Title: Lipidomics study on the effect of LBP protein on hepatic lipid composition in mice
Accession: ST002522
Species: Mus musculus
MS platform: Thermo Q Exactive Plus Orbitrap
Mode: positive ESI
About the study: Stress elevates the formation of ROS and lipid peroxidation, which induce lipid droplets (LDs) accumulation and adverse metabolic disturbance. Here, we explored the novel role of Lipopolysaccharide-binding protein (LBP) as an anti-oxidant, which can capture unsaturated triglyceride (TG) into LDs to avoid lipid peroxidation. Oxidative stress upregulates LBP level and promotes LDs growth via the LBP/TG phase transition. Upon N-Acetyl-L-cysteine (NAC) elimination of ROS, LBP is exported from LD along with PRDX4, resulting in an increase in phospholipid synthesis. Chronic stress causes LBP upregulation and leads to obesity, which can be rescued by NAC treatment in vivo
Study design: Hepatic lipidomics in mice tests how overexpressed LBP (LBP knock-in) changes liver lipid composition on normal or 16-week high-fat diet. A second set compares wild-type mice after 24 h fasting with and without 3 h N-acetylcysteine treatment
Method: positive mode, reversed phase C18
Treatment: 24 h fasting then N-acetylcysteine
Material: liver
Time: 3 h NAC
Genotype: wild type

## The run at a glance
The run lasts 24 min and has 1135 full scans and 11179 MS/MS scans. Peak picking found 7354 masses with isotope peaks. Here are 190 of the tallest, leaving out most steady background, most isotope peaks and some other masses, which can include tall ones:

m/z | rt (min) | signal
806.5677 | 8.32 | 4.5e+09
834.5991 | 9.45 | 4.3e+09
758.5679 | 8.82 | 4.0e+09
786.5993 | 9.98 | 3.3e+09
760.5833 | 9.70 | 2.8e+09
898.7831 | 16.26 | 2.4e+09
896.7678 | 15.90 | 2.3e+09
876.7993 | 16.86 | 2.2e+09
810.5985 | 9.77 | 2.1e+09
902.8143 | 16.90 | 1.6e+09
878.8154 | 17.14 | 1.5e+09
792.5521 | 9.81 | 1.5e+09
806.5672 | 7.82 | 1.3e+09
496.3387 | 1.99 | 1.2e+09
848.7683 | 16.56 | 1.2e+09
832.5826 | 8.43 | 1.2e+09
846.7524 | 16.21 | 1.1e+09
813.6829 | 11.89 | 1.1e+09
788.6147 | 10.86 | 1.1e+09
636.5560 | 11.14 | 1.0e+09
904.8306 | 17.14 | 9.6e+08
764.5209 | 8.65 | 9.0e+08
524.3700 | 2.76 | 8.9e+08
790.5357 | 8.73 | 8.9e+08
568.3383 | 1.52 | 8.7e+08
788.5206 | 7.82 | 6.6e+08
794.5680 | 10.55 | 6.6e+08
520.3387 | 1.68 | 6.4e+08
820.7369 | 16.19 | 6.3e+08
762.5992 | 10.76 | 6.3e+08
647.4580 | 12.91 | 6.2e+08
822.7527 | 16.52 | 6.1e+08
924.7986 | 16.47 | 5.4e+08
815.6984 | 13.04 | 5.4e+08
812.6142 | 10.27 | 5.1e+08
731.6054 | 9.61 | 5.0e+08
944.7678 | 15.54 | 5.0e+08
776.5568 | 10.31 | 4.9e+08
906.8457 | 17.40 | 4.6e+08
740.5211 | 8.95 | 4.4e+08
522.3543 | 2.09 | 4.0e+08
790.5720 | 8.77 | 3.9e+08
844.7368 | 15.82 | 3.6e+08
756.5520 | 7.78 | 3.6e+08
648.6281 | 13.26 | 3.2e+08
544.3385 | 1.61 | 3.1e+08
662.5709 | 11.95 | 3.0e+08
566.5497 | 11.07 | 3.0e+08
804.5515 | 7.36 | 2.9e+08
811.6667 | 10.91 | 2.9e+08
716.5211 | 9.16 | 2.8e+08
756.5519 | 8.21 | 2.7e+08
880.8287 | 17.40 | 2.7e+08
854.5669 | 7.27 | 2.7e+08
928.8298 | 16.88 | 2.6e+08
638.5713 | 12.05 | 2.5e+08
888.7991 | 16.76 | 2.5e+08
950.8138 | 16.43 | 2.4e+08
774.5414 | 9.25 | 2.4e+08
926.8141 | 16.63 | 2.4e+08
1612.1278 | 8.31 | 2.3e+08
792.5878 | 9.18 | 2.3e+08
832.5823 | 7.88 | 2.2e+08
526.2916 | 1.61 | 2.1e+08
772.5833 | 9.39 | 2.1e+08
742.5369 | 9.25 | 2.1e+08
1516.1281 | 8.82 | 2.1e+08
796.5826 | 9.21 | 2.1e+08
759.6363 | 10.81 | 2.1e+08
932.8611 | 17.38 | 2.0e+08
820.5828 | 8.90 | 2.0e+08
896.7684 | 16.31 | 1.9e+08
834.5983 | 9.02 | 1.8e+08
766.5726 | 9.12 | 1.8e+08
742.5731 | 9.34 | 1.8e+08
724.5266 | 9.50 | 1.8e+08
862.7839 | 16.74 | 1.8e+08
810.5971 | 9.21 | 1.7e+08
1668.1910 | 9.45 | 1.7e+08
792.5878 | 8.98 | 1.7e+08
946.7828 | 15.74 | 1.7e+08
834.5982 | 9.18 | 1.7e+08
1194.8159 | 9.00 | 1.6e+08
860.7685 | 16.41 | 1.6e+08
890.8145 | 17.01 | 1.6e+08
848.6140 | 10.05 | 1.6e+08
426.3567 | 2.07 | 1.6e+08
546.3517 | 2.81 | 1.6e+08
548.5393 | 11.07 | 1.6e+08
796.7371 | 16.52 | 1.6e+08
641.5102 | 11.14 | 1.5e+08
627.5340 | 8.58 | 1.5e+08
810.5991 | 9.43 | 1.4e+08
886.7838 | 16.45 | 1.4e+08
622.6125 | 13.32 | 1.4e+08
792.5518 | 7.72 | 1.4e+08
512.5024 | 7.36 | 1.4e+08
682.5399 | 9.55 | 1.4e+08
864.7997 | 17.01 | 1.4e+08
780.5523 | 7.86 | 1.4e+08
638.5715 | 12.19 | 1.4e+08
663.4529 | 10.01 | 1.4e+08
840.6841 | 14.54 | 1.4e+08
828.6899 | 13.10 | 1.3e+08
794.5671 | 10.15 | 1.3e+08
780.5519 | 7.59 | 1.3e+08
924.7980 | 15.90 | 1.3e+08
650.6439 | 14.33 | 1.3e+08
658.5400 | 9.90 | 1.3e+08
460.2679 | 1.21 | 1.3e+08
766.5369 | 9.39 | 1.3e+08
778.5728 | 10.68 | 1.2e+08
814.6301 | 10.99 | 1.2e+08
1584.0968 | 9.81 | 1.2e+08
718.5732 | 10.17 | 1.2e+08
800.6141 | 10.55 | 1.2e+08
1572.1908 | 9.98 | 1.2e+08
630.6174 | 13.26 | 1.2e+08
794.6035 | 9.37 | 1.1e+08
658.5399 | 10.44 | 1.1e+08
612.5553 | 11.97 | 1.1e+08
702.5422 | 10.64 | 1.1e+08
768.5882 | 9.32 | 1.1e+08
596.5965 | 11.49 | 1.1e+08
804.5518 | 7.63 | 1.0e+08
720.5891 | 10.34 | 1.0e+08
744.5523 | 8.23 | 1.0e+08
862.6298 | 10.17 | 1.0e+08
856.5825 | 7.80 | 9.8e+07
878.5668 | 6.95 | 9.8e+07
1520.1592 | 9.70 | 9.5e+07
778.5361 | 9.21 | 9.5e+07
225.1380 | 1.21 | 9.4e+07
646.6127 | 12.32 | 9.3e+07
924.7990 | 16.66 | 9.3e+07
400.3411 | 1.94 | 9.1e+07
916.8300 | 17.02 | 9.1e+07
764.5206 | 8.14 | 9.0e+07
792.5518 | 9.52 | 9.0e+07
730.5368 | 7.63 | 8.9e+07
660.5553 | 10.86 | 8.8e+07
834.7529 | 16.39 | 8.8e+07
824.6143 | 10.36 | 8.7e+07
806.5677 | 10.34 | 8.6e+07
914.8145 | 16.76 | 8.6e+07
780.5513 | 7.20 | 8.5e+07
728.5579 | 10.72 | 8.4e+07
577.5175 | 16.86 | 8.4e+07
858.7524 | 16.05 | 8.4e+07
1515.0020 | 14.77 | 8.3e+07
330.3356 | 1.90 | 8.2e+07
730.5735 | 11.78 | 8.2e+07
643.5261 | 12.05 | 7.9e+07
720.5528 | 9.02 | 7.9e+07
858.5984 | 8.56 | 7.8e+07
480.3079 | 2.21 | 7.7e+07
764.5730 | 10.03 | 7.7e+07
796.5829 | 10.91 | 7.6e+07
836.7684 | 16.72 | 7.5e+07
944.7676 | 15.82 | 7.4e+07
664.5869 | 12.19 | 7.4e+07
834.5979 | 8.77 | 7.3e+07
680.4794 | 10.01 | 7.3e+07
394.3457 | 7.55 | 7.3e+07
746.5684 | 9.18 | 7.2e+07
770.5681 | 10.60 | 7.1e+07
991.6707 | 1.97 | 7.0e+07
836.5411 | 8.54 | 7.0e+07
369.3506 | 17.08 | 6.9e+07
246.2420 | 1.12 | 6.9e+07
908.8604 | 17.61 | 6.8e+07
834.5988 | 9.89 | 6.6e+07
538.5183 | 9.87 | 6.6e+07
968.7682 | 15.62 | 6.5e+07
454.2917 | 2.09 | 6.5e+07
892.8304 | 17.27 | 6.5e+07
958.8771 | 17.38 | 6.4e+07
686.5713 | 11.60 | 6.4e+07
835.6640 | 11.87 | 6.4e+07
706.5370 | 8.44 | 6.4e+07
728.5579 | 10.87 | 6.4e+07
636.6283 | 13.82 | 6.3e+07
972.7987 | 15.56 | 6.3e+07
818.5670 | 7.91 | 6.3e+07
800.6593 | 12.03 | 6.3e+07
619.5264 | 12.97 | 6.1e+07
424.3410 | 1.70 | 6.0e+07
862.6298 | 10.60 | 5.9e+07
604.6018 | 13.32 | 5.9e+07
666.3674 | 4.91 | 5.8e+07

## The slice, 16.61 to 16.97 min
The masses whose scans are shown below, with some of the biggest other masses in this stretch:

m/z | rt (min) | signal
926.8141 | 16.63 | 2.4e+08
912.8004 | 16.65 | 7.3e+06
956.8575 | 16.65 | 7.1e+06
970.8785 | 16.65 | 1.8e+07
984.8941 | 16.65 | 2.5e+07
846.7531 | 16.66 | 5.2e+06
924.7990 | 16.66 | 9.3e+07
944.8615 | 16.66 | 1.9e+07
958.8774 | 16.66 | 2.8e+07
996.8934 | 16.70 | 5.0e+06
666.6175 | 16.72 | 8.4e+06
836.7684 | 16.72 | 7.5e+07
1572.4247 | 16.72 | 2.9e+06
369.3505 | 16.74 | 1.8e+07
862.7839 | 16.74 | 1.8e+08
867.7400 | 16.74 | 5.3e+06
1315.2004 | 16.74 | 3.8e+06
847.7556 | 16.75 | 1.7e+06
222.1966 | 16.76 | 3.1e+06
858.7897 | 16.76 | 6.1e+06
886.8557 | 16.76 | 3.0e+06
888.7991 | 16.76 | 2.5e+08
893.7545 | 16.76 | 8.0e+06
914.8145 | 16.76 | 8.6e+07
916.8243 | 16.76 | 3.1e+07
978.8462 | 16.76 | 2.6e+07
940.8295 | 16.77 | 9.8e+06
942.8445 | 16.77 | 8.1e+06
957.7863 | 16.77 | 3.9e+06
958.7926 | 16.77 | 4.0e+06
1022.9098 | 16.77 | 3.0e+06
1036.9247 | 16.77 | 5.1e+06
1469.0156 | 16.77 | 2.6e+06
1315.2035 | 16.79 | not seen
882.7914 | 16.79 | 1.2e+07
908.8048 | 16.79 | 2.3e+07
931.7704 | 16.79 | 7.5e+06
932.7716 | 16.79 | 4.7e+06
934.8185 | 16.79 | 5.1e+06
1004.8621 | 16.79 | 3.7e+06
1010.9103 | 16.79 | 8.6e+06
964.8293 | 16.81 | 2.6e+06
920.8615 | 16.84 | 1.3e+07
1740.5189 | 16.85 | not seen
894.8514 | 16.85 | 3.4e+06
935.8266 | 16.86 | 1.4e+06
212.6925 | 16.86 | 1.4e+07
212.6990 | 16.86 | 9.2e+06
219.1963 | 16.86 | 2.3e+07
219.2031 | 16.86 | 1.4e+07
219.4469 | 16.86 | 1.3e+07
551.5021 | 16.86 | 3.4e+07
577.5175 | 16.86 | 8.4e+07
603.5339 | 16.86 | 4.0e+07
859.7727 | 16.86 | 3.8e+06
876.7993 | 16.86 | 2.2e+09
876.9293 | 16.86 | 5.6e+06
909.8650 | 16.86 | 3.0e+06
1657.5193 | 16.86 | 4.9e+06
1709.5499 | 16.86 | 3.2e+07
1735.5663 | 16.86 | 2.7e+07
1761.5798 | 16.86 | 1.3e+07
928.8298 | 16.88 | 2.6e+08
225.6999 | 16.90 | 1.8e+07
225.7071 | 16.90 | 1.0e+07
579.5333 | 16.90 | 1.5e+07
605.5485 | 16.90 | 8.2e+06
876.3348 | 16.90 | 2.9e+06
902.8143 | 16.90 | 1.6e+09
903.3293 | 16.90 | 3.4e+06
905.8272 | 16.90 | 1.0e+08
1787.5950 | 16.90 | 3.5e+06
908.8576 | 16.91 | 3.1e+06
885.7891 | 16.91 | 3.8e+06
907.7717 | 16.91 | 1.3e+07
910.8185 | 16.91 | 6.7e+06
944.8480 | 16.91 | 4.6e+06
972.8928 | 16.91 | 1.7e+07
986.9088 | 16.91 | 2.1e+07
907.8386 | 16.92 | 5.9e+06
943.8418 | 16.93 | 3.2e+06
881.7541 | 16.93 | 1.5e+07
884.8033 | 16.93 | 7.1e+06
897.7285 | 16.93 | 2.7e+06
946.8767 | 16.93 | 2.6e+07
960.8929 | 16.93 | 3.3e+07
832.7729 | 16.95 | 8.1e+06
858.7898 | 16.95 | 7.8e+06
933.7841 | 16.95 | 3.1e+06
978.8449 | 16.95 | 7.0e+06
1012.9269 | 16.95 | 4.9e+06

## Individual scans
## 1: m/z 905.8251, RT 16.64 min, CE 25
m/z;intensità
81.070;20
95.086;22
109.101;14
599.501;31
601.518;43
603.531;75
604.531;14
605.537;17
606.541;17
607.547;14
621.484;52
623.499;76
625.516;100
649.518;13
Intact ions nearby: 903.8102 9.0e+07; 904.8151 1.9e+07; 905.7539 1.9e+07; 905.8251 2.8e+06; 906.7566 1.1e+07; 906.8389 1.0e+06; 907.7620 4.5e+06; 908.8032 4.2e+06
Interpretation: The ion is C56H109N2O6+. This ion alone may not settle the call.
Fragment ions:
625.516 C36H69N2O6+
623.499 C36H67N2O6+
604.531 C38H70NO4+
603.531 C34H71N2O6+
601.518 C34H69N2O6+
599.501 C34H67N2O6+
109.101 C8H13+
95.086 C7H11+
81.070 C6H9+

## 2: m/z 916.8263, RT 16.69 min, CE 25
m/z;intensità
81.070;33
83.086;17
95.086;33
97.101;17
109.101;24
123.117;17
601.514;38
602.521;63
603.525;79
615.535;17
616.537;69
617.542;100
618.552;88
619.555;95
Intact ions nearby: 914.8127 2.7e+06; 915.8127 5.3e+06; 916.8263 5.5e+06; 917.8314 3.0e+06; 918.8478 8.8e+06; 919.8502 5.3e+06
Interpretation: Level 4: C58H110NO6+.
Fragment ions:
619.555 C39H73NO4+•
617.542 C39H71NO4+•
615.535 C40H71O4+
603.525 C38H69NO4+•
123.117 C9H15+
109.101 C8H13+
97.101 C7H13+
95.086 C7H11+
83.086 C6H11+
81.070 C6H9+

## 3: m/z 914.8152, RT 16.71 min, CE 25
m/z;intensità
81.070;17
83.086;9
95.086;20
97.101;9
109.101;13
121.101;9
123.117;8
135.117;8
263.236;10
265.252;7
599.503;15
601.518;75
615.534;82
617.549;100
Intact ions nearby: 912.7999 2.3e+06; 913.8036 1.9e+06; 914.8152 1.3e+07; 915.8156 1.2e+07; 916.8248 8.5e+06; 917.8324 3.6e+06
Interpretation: Lipid: TG 55:4 (C58H104O6, [M+NH4]+). Sum composition; the individual chains are not resolved.
Fragment ions:
617.549 C40H73O4+
615.534 C40H71O4+
601.518 C39H69O4+
599.503 C39H67O4+
263.236 C18H31O+
135.117 C10H15+
123.117 C9H15+
121.101 C9H13+
109.101 C8H13+
97.101 C7H13+
95.086 C7H11+
83.086 C6H11+
81.070 C6H9+

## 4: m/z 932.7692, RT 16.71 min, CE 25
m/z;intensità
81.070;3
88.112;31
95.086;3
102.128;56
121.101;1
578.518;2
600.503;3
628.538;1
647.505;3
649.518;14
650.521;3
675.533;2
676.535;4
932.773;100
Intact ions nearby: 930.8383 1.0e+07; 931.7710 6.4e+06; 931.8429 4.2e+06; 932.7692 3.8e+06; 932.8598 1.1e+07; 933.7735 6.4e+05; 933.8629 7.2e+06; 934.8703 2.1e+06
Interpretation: Best ion formula, uncertain: C59H104NaO6+. The selected precursor is its M+1 isotope peak. The spectrum may be mixed.

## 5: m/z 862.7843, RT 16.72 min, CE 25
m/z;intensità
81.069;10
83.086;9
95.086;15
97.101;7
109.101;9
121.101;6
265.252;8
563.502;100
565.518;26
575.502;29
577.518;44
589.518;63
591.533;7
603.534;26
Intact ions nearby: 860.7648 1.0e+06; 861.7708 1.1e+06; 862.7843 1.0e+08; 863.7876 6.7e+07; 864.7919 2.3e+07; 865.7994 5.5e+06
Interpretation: Level 3: TG 51:2 | C54H100O6 | [M+NH4]+. Only the total of carbons and double bonds is known.
Fragment ions:
603.534 C39H71O4+
591.533 C38H71O4+
589.518 C38H69O4+
577.518 C37H69O4+
575.502 C37H67O4+
565.518 C36H69O4+
563.502 C36H67O4+
265.252 C18H33O+
121.101 C9H13+
109.101 C8H13+
97.101 C7H13+
95.086 C7H11+
83.086 C6H11+
81.069 C6H9+

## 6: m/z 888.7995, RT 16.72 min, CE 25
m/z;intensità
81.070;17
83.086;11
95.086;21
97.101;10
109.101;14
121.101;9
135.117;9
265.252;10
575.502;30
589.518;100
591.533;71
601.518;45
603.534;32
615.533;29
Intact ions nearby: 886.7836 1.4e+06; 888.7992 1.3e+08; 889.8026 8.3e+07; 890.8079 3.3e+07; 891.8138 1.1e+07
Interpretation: Level 3: TG 53:3 | C56H102O6 | [M+NH4]+.
Fragment ions:
615.533 C40H71O4+
603.534 C39H71O4+
601.518 C39H69O4+
591.533 C38H71O4+
589.518 C38H69O4+
575.502 C37H67O4+
135.117 C10H15+
121.101 C9H13+
109.101 C8H13+
97.101 C7H13+
95.086 C7H11+
83.086 C6H11+
81.070 C6H9+

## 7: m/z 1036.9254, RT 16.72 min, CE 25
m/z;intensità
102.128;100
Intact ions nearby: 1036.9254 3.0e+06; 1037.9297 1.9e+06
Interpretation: Best ion formula, uncertain: C67H122NO6+. A better scan would help confirm this.

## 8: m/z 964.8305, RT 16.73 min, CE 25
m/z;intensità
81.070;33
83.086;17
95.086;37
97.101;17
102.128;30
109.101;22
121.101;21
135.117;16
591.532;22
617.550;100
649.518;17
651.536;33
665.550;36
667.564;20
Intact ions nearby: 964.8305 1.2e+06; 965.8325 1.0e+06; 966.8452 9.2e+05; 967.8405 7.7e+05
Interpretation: The ion is C62H110NO6+. Likely class: Glycerolipids.
Fragment ions:
665.550 C44H73O4+
651.536 C43H71O4+
649.518 C43H69O4+
617.550 C40H73O4+
135.117 C10H15+
121.101 C9H13+
109.101 C8H13+
97.101 C7H13+
95.086 C7H11+
83.086 C6H11+
81.070 C6H9+

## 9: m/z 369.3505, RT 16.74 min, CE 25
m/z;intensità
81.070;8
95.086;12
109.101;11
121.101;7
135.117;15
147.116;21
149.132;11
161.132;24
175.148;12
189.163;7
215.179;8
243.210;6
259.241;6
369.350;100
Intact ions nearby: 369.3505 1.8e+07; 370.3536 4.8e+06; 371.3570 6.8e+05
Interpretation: The ion is C27H45+. Likely class: Steroids and steroid derivatives. May be an in-source fragment.
Fragment ions:
369.350 precursor
259.241 C19H31+ loss of C8H14
243.210 C18H27+ loss of C9H18
215.179 C16H23+ loss of C11H22
189.163 C14H21+ loss of C13H24
175.148 C13H19+ loss of C14H26
161.132 C12H17+
149.132 C11H17+
147.116 C11H15+
135.117 C10H15+
121.101 C9H13+
109.101 C8H13+
95.086 C7H11+
81.070 C6H9+

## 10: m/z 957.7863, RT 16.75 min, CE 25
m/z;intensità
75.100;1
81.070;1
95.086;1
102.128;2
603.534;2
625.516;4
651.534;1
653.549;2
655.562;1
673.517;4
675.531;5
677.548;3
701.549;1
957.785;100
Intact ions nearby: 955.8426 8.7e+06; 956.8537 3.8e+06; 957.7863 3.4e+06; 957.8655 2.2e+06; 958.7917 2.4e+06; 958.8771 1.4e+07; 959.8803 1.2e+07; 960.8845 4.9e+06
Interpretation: Ion C61H106NaO6+, likely [M+Na]+ of C61H106O6; structure open. Likely class: Glycerolipids.
Fragment ions:
957.785 precursor
701.549 C45H74NaO4+
677.548 C43H74NaO4+
675.531 C43H72NaO4+
673.517 C43H70NaO4+
655.562 C41H76NaO4+
625.516 C39H70NaO4+
95.086 C7H11+
81.070 C6H9+

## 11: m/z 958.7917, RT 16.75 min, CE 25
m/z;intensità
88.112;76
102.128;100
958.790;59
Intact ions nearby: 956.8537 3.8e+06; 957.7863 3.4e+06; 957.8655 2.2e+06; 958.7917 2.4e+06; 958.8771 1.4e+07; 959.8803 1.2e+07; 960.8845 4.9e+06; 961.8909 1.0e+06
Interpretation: Best ion formula, uncertain: C61H106NaO6+. The selected precursor is its M+1 isotope peak. The spectrum may be mixed.

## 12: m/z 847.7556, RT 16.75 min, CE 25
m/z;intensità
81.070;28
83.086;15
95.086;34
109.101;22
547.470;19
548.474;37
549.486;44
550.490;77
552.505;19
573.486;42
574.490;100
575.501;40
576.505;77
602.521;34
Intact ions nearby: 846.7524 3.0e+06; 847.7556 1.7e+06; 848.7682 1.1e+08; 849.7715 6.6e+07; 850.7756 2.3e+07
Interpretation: The ion is C53H100NO6+. The selected precursor is its M+1 isotope peak.

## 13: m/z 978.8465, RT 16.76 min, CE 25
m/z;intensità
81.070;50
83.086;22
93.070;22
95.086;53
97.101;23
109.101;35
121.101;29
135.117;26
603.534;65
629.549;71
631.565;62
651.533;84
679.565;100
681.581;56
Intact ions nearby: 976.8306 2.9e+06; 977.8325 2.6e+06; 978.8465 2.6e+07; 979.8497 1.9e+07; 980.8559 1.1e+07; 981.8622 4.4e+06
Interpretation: triacylglycerol; TG 60:7; C63H108O6; [M+NH4]+.
Fragment ions:
681.581 C45H77O4+
679.565 C45H75O4+
651.533 C43H71O4+
631.565 C41H75O4+
629.549 C41H73O4+
603.534 C39H71O4+
135.117 C10H15+
121.101 C9H13+
109.101 C8H13+
97.101 C7H13+
95.086 C7H11+
93.070 C7H9+
83.086 C6H11+
81.070 C6H9+

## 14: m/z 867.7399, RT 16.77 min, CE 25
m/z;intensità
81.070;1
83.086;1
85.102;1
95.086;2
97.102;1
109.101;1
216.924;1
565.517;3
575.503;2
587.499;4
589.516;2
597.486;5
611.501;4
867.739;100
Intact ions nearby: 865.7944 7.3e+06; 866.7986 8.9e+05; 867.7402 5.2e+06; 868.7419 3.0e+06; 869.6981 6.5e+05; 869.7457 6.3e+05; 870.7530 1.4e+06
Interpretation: Elutes with scan 5, and the two masses fit one molecule, C54H100O6, as [M+NH4]+ there and [M+Na]+ here. So this ion is probably C54H100NaO6+.
Fragment ions:
867.739 precursor
611.501 C38H68NaO4+
597.486 C37H66NaO4+
589.516 C36H70NaO4+
109.101 C8H13+
97.102 C7H13+
95.086 C7H11+
85.102 C6H13+
83.086 C6H11+
81.070 C6H9+

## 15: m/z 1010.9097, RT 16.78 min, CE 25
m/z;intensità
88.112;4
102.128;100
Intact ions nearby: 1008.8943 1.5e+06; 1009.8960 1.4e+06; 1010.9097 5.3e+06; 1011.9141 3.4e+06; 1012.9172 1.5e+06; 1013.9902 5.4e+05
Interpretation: Best ion formula, uncertain: C65H120NO6+. A better scan would help confirm this.

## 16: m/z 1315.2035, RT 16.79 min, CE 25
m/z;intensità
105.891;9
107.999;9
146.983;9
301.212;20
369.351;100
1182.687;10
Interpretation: Likely the lipid CE 18:2 (C45H76O2, [2M+NH4]+). This ion alone may not settle the call.
Fragment ions:
369.351 C27H45+

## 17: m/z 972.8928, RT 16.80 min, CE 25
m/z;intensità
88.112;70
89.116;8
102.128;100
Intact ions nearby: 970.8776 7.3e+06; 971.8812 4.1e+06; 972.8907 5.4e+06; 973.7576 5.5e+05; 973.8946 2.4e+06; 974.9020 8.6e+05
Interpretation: Best ion formula, uncertain: C62H118NO6+. A better scan would help confirm this.

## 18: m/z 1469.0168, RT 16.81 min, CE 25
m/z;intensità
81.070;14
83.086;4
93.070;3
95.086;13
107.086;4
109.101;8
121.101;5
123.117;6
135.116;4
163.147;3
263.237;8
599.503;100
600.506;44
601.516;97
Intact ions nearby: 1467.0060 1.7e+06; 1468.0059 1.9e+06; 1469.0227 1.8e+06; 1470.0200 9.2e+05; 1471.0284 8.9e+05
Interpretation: The ion is C81H148NO17P2+. Much of the strong signal is not assigned to this ion.

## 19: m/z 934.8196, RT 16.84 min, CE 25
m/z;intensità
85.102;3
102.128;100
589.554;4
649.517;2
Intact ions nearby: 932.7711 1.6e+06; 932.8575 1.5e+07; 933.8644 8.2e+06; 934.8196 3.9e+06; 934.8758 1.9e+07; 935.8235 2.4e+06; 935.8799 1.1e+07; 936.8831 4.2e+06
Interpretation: Best ion formula, uncertain: C61H108NO5+. The spectrum may be mixed.
Fragment ions:
589.554 C39H73O3+

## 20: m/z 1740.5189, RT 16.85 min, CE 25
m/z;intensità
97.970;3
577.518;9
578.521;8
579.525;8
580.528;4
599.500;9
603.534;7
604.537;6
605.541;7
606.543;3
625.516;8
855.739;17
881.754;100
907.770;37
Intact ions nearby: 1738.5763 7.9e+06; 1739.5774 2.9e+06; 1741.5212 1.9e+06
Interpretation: The ion is C110H204NaO12+. This ion alone may not settle the call. Much of the strong signal is not assigned to this ion.

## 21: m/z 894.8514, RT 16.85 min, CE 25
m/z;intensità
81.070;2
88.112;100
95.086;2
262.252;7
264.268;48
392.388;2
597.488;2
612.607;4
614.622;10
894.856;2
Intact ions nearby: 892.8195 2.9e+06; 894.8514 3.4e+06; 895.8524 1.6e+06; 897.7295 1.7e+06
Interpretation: Best ion formula, uncertain: C56H112NO6+. Likely class: Glycerolipids. A better scan would help confirm this.
Fragment ions:
894.856 precursor
262.252 C18H32N+

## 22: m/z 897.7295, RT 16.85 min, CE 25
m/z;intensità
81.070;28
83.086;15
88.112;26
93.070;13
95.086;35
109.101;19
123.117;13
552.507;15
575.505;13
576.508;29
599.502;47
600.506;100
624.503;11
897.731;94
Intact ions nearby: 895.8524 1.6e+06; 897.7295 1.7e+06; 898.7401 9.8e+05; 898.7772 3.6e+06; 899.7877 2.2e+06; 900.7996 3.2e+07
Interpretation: The ion is C55H102KO6+. Likely class: Glycerolipids. This ion alone may not settle the call.
Fragment ions:
897.731 precursor
599.502 C39H67O4+
575.505 C37H67O4+
123.117 C9H15+
109.101 C8H13+
95.086 C7H11+
93.070 C7H9+
83.086 C6H11+
81.070 C6H9+

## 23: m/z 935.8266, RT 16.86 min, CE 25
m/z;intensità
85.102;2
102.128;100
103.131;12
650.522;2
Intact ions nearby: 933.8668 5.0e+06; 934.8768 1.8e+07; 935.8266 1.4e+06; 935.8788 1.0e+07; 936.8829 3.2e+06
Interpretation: Best ion formula, uncertain: C61H108NO5+. The selected precursor is its M+1 isotope peak. The spectrum may be mixed.

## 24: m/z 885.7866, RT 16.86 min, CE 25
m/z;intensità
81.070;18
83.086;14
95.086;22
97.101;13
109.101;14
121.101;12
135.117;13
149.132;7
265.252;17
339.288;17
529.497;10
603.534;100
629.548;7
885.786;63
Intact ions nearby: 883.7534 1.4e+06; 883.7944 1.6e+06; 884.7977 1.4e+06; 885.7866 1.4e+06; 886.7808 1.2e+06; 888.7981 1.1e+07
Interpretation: Tentative: TG 54:3 (C57H104O6, [M+H]+). (triacylglycerol).
Fragment ions:
885.786 precursor
603.534 C39H71O4+
149.132 C11H17+
135.117 C10H15+
121.101 C9H13+
109.101 C8H13+
97.101 C7H13+
95.086 C7H11+
83.086 C6H11+
81.070 C6H9+

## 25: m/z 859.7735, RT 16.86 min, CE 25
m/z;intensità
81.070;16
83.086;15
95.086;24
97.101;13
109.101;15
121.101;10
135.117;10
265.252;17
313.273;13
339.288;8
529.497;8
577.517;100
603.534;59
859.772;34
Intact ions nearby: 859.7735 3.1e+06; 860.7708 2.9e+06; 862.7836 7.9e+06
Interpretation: Appears at about the same time as scan 22, and the two masses fit one molecule, C55H102O6, as [M+K]+ there and [M+H]+ here. The ion is then C55H103O6+.
Fragment ions:
859.772 precursor
603.534 C39H71O4+
529.497 C36H65O2+
265.252 C18H33O+
135.117 C10H15+
121.101 C9H13+
109.101 C8H13+
97.101 C7H13+
95.086 C7H11+
83.086 C6H11+
81.070 C6H9+

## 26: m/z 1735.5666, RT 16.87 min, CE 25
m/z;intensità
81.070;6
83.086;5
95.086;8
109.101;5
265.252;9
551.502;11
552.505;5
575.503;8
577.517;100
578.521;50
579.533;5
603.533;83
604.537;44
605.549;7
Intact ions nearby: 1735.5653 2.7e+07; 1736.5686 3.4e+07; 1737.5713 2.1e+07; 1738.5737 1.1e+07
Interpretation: The ion is C110H208NO12+. This ion alone may not settle the call. Much of the strong signal is not assigned to this ion.

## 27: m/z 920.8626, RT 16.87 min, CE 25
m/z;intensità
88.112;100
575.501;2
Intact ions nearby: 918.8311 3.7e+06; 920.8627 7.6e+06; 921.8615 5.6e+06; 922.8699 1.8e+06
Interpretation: Best ion formula, uncertain: C58H114NO6+. Likely class: Glycerolipids.

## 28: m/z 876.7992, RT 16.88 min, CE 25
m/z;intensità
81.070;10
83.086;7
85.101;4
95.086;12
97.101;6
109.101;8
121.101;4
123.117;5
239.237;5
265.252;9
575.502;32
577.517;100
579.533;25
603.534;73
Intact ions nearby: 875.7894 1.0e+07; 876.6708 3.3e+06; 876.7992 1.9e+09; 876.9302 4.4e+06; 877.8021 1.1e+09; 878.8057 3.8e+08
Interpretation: Comes out with scan 22, and together they fit one molecule, C55H102O6, as [M+K]+ there and [M+NH4]+ here. triacylglycerol; TG 52:2; C55H102O6; [M+NH4]+.
Fragment ions:
603.534 C39H71O4+
575.502 C37H67O4+
239.237 C16H31O+
123.117 C9H15+
121.101 C9H13+
109.101 C8H13+
97.101 C7H13+
95.086 C7H11+
85.101 C6H13+
83.086 C6H11+
81.070 C6H9+

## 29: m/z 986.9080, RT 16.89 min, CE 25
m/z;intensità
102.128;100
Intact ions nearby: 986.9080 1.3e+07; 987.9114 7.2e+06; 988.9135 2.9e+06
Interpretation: Best ion formula, uncertain: C63H120NO6+. A better scan would help confirm this.

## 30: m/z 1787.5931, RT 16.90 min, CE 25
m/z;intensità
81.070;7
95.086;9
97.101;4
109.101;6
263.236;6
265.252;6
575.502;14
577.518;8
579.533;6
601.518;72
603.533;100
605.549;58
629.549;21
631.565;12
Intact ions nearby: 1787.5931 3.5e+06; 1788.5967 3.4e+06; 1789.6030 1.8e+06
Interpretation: Elutes with scan 24, and together they fit one molecule, C57H104O6, as [M+H]+ there and [2M+NH4]+ here. So this ion is probably C114H212NO12+.

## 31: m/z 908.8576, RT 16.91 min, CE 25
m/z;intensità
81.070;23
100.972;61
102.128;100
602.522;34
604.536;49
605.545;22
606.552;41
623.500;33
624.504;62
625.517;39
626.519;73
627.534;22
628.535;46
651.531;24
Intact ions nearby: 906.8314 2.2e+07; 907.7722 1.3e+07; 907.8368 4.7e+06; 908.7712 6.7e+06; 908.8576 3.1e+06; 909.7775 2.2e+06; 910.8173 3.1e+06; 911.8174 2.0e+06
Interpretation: Best ion formula, uncertain: C57H114NO6+. The spectrum may be mixed.

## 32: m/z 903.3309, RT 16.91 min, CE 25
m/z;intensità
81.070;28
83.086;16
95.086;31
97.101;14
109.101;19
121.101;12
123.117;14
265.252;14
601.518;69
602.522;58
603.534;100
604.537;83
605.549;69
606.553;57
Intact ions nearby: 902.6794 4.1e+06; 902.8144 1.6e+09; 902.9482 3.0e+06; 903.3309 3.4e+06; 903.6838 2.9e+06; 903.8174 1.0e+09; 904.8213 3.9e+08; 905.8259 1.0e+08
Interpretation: Small ions: 123.117 C9H15+, 121.101 C9H13+, 109.101 C8H13+, 97.101 C7H13+, 95.086 C7H11+, 83.086 C6H11+, 81.070 C6H9+. The spectrum may be mixed.

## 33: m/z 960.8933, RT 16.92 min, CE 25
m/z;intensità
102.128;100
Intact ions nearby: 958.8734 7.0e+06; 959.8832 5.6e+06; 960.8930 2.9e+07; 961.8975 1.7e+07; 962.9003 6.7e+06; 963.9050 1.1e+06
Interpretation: Best ion formula, uncertain: C61H118NO6+.

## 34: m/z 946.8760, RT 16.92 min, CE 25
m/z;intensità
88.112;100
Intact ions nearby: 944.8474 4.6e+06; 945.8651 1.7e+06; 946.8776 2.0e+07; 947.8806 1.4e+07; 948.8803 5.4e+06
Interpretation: Best ion formula, uncertain: C60H116NO6+. A better scan would help confirm this.

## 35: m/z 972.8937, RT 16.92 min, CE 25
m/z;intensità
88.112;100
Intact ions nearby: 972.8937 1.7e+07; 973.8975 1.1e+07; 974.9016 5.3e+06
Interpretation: Best ion formula, uncertain: C62H118NO6+. A better scan would help confirm this.

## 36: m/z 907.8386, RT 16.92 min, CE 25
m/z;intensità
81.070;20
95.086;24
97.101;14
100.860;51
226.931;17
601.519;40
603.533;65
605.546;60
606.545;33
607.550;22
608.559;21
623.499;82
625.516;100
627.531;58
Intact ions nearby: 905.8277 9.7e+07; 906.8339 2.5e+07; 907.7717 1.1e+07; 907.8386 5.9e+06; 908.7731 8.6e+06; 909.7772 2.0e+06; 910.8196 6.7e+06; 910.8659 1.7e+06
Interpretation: Small ions: 97.101 C7H13+, 95.086 C7H11+, 81.070 C6H9+. The spectrum may be mixed.

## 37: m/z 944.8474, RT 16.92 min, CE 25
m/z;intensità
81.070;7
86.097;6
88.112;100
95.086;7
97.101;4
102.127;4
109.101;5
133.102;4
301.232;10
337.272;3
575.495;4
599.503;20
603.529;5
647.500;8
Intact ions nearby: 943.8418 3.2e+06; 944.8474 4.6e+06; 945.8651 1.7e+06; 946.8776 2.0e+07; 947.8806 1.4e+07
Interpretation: Small ions: 109.101 C8H13+, 95.086 C7H11+, 88.112 C5H14N+, 86.097 C5H12N+, 81.070 C6H9+.

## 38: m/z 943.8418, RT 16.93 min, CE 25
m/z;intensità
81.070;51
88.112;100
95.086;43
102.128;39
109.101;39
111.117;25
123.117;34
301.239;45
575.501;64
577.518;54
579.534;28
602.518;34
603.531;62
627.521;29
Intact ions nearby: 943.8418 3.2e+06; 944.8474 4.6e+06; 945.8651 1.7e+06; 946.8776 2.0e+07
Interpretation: Small ions: 123.117 C9H15+, 111.117 C8H15+, 109.101 C8H13+, 102.128 C6H16N+, 95.086 C7H11+, 88.112 C5H14N+, 81.070 C6H9+.

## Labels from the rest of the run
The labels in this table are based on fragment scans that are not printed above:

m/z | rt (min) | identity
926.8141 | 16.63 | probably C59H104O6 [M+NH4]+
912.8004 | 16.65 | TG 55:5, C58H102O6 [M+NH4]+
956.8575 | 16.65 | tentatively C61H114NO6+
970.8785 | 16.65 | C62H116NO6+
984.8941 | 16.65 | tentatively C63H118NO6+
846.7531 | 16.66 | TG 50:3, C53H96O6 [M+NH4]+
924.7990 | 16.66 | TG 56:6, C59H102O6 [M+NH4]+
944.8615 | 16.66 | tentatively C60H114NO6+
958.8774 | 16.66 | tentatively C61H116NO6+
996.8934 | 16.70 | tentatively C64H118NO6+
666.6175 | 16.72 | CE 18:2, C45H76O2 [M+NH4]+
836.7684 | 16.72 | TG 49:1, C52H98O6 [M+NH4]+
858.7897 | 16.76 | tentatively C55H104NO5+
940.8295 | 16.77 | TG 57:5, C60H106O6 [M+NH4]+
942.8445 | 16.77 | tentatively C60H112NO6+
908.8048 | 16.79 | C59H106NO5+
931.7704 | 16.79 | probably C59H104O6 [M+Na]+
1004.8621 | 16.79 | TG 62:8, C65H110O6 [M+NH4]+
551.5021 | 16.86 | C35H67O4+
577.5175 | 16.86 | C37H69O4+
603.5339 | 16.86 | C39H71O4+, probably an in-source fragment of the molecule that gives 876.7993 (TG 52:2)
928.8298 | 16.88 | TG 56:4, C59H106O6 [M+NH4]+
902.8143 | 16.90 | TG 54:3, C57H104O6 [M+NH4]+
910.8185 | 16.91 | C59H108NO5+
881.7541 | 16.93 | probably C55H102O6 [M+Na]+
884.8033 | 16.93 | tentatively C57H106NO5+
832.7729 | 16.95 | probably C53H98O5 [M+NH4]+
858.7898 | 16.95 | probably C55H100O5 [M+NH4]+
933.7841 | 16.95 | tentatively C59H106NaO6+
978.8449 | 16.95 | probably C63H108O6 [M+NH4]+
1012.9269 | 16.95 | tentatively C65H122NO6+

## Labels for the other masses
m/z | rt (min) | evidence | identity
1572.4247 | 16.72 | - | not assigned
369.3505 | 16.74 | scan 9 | C27H45+
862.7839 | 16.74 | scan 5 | TG 51:2, C54H100O6 [M+NH4]+
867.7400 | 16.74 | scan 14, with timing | probably [M+Na]+ of the molecule that gives 862.7839 (TG 51:2)
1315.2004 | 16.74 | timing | probably [2M+NH4]+ of the molecule that gives 666.6175 (CE 18:2)
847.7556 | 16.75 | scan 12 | perhaps an isotope peak of C53H100NO6+
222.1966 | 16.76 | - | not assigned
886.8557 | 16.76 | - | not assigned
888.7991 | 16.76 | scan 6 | TG 53:3, C56H102O6 [M+NH4]+
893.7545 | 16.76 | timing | probably [M+Na]+ of the molecule that gives 888.7991 (TG 53:3)
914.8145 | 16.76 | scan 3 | TG 55:4, C58H104O6 [M+NH4]+
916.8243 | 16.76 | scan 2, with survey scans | probably an isotope peak of 914.8145, and not the ion that its scan alone suggests
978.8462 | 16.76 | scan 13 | TG 60:7, C63H108O6 [M+NH4]+
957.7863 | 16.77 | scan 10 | probably C61H106O6 [M+Na]+
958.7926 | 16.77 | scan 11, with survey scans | probably an isotope peak of 957.7863
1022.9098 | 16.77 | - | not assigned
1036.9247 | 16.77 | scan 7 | tentatively C67H122NO6+
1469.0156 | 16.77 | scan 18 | probably C81H148NO17P2+ (the spectrum may be mixed)
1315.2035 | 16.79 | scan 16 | likely CE 18:2, C45H76O2 [2M+NH4]+ (not in the survey scan, so doubtful)
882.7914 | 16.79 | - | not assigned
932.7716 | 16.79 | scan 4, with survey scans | probably an isotope peak of 931.7704
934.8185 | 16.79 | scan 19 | tentatively C61H108NO5+ (the spectrum may be mixed)
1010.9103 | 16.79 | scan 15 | tentatively C65H120NO6+
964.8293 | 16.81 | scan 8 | C62H110NO6+
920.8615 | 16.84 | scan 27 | tentatively C58H114NO6+
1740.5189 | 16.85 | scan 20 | probably C110H204NaO12+ (the spectrum may be mixed) (not in the survey scan, so doubtful)
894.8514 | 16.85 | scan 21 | tentatively C56H112NO6+
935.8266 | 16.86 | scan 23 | perhaps an isotope peak of C61H108NO5+
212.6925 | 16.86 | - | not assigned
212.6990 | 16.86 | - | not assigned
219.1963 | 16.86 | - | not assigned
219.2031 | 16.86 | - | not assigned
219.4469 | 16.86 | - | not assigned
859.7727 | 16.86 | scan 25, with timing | probably [M+H]+ of the molecule that gives 876.7993 (TG 52:2)
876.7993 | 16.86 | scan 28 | TG 52:2, C55H102O6 [M+NH4]+
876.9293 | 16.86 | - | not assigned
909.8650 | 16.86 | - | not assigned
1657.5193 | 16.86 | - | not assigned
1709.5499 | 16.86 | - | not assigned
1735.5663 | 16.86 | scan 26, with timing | probably [2M+NH4]+ of the molecule that gives 876.7993 (TG 52:2)
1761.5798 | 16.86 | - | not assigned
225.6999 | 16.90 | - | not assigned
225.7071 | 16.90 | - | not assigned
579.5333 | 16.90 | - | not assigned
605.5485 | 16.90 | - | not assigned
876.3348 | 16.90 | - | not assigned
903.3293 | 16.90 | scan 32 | not assigned
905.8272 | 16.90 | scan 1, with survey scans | probably an isotope peak of 902.8143, and not the ion that its scan alone suggests
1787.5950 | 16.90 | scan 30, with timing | probably [2M+NH4]+ of the molecule that gives 902.8143 (TG 54:3)
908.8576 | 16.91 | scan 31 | tentatively C57H114NO6+ (the spectrum may be mixed)
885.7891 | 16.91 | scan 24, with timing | probably [M+H]+ of the molecule that gives 902.8143 (TG 54:3)
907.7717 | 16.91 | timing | probably [M+Na]+ of the molecule that gives 902.8143 (TG 54:3)
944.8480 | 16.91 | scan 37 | not assigned
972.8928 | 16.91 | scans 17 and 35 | tentatively C62H118NO6+
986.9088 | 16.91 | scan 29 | tentatively C63H120NO6+
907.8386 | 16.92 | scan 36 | not assigned
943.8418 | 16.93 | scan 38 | not assigned
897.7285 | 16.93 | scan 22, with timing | probably [M+K]+ of the molecule that gives 881.7541 (C55H102O6)
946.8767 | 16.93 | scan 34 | tentatively C60H116NO6+
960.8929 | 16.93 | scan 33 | tentatively C61H118NO6+

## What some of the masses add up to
- At 16.72 min, 2 masses probably come from one molecule, CE 18:2 (C45H76O2): 666.6175 [M+NH4]+ and 1315.2004 [2M+NH4]+.
- At 16.74 min, 2 masses probably come from one molecule, TG 51:2 (C54H100O6): 862.7839 [M+NH4]+ and 867.7400 [M+Na]+.
- At 16.76 min, 2 masses probably come from one molecule, TG 53:3 (C56H102O6): 888.7991 [M+NH4]+ and 893.7545 [M+Na]+.
- At 16.86 min, 4 masses probably come from one molecule, TG 52:2 (C55H102O6): 876.7993 [M+NH4]+, 859.7727 [M+H]+, 1735.5663 [2M+NH4]+ and 603.5339 fragment.
- At 16.90 min, 4 masses probably come from one molecule, TG 54:3 (C57H104O6): 902.8143 [M+NH4]+, 885.7891 [M+H]+, 907.7717 [M+Na]+ and 1787.5950 [2M+NH4]+.
- At 16.93 min, 2 masses probably come from one molecule, C55H102O6: 881.7541 [M+Na]+ and 897.7285 [M+K]+.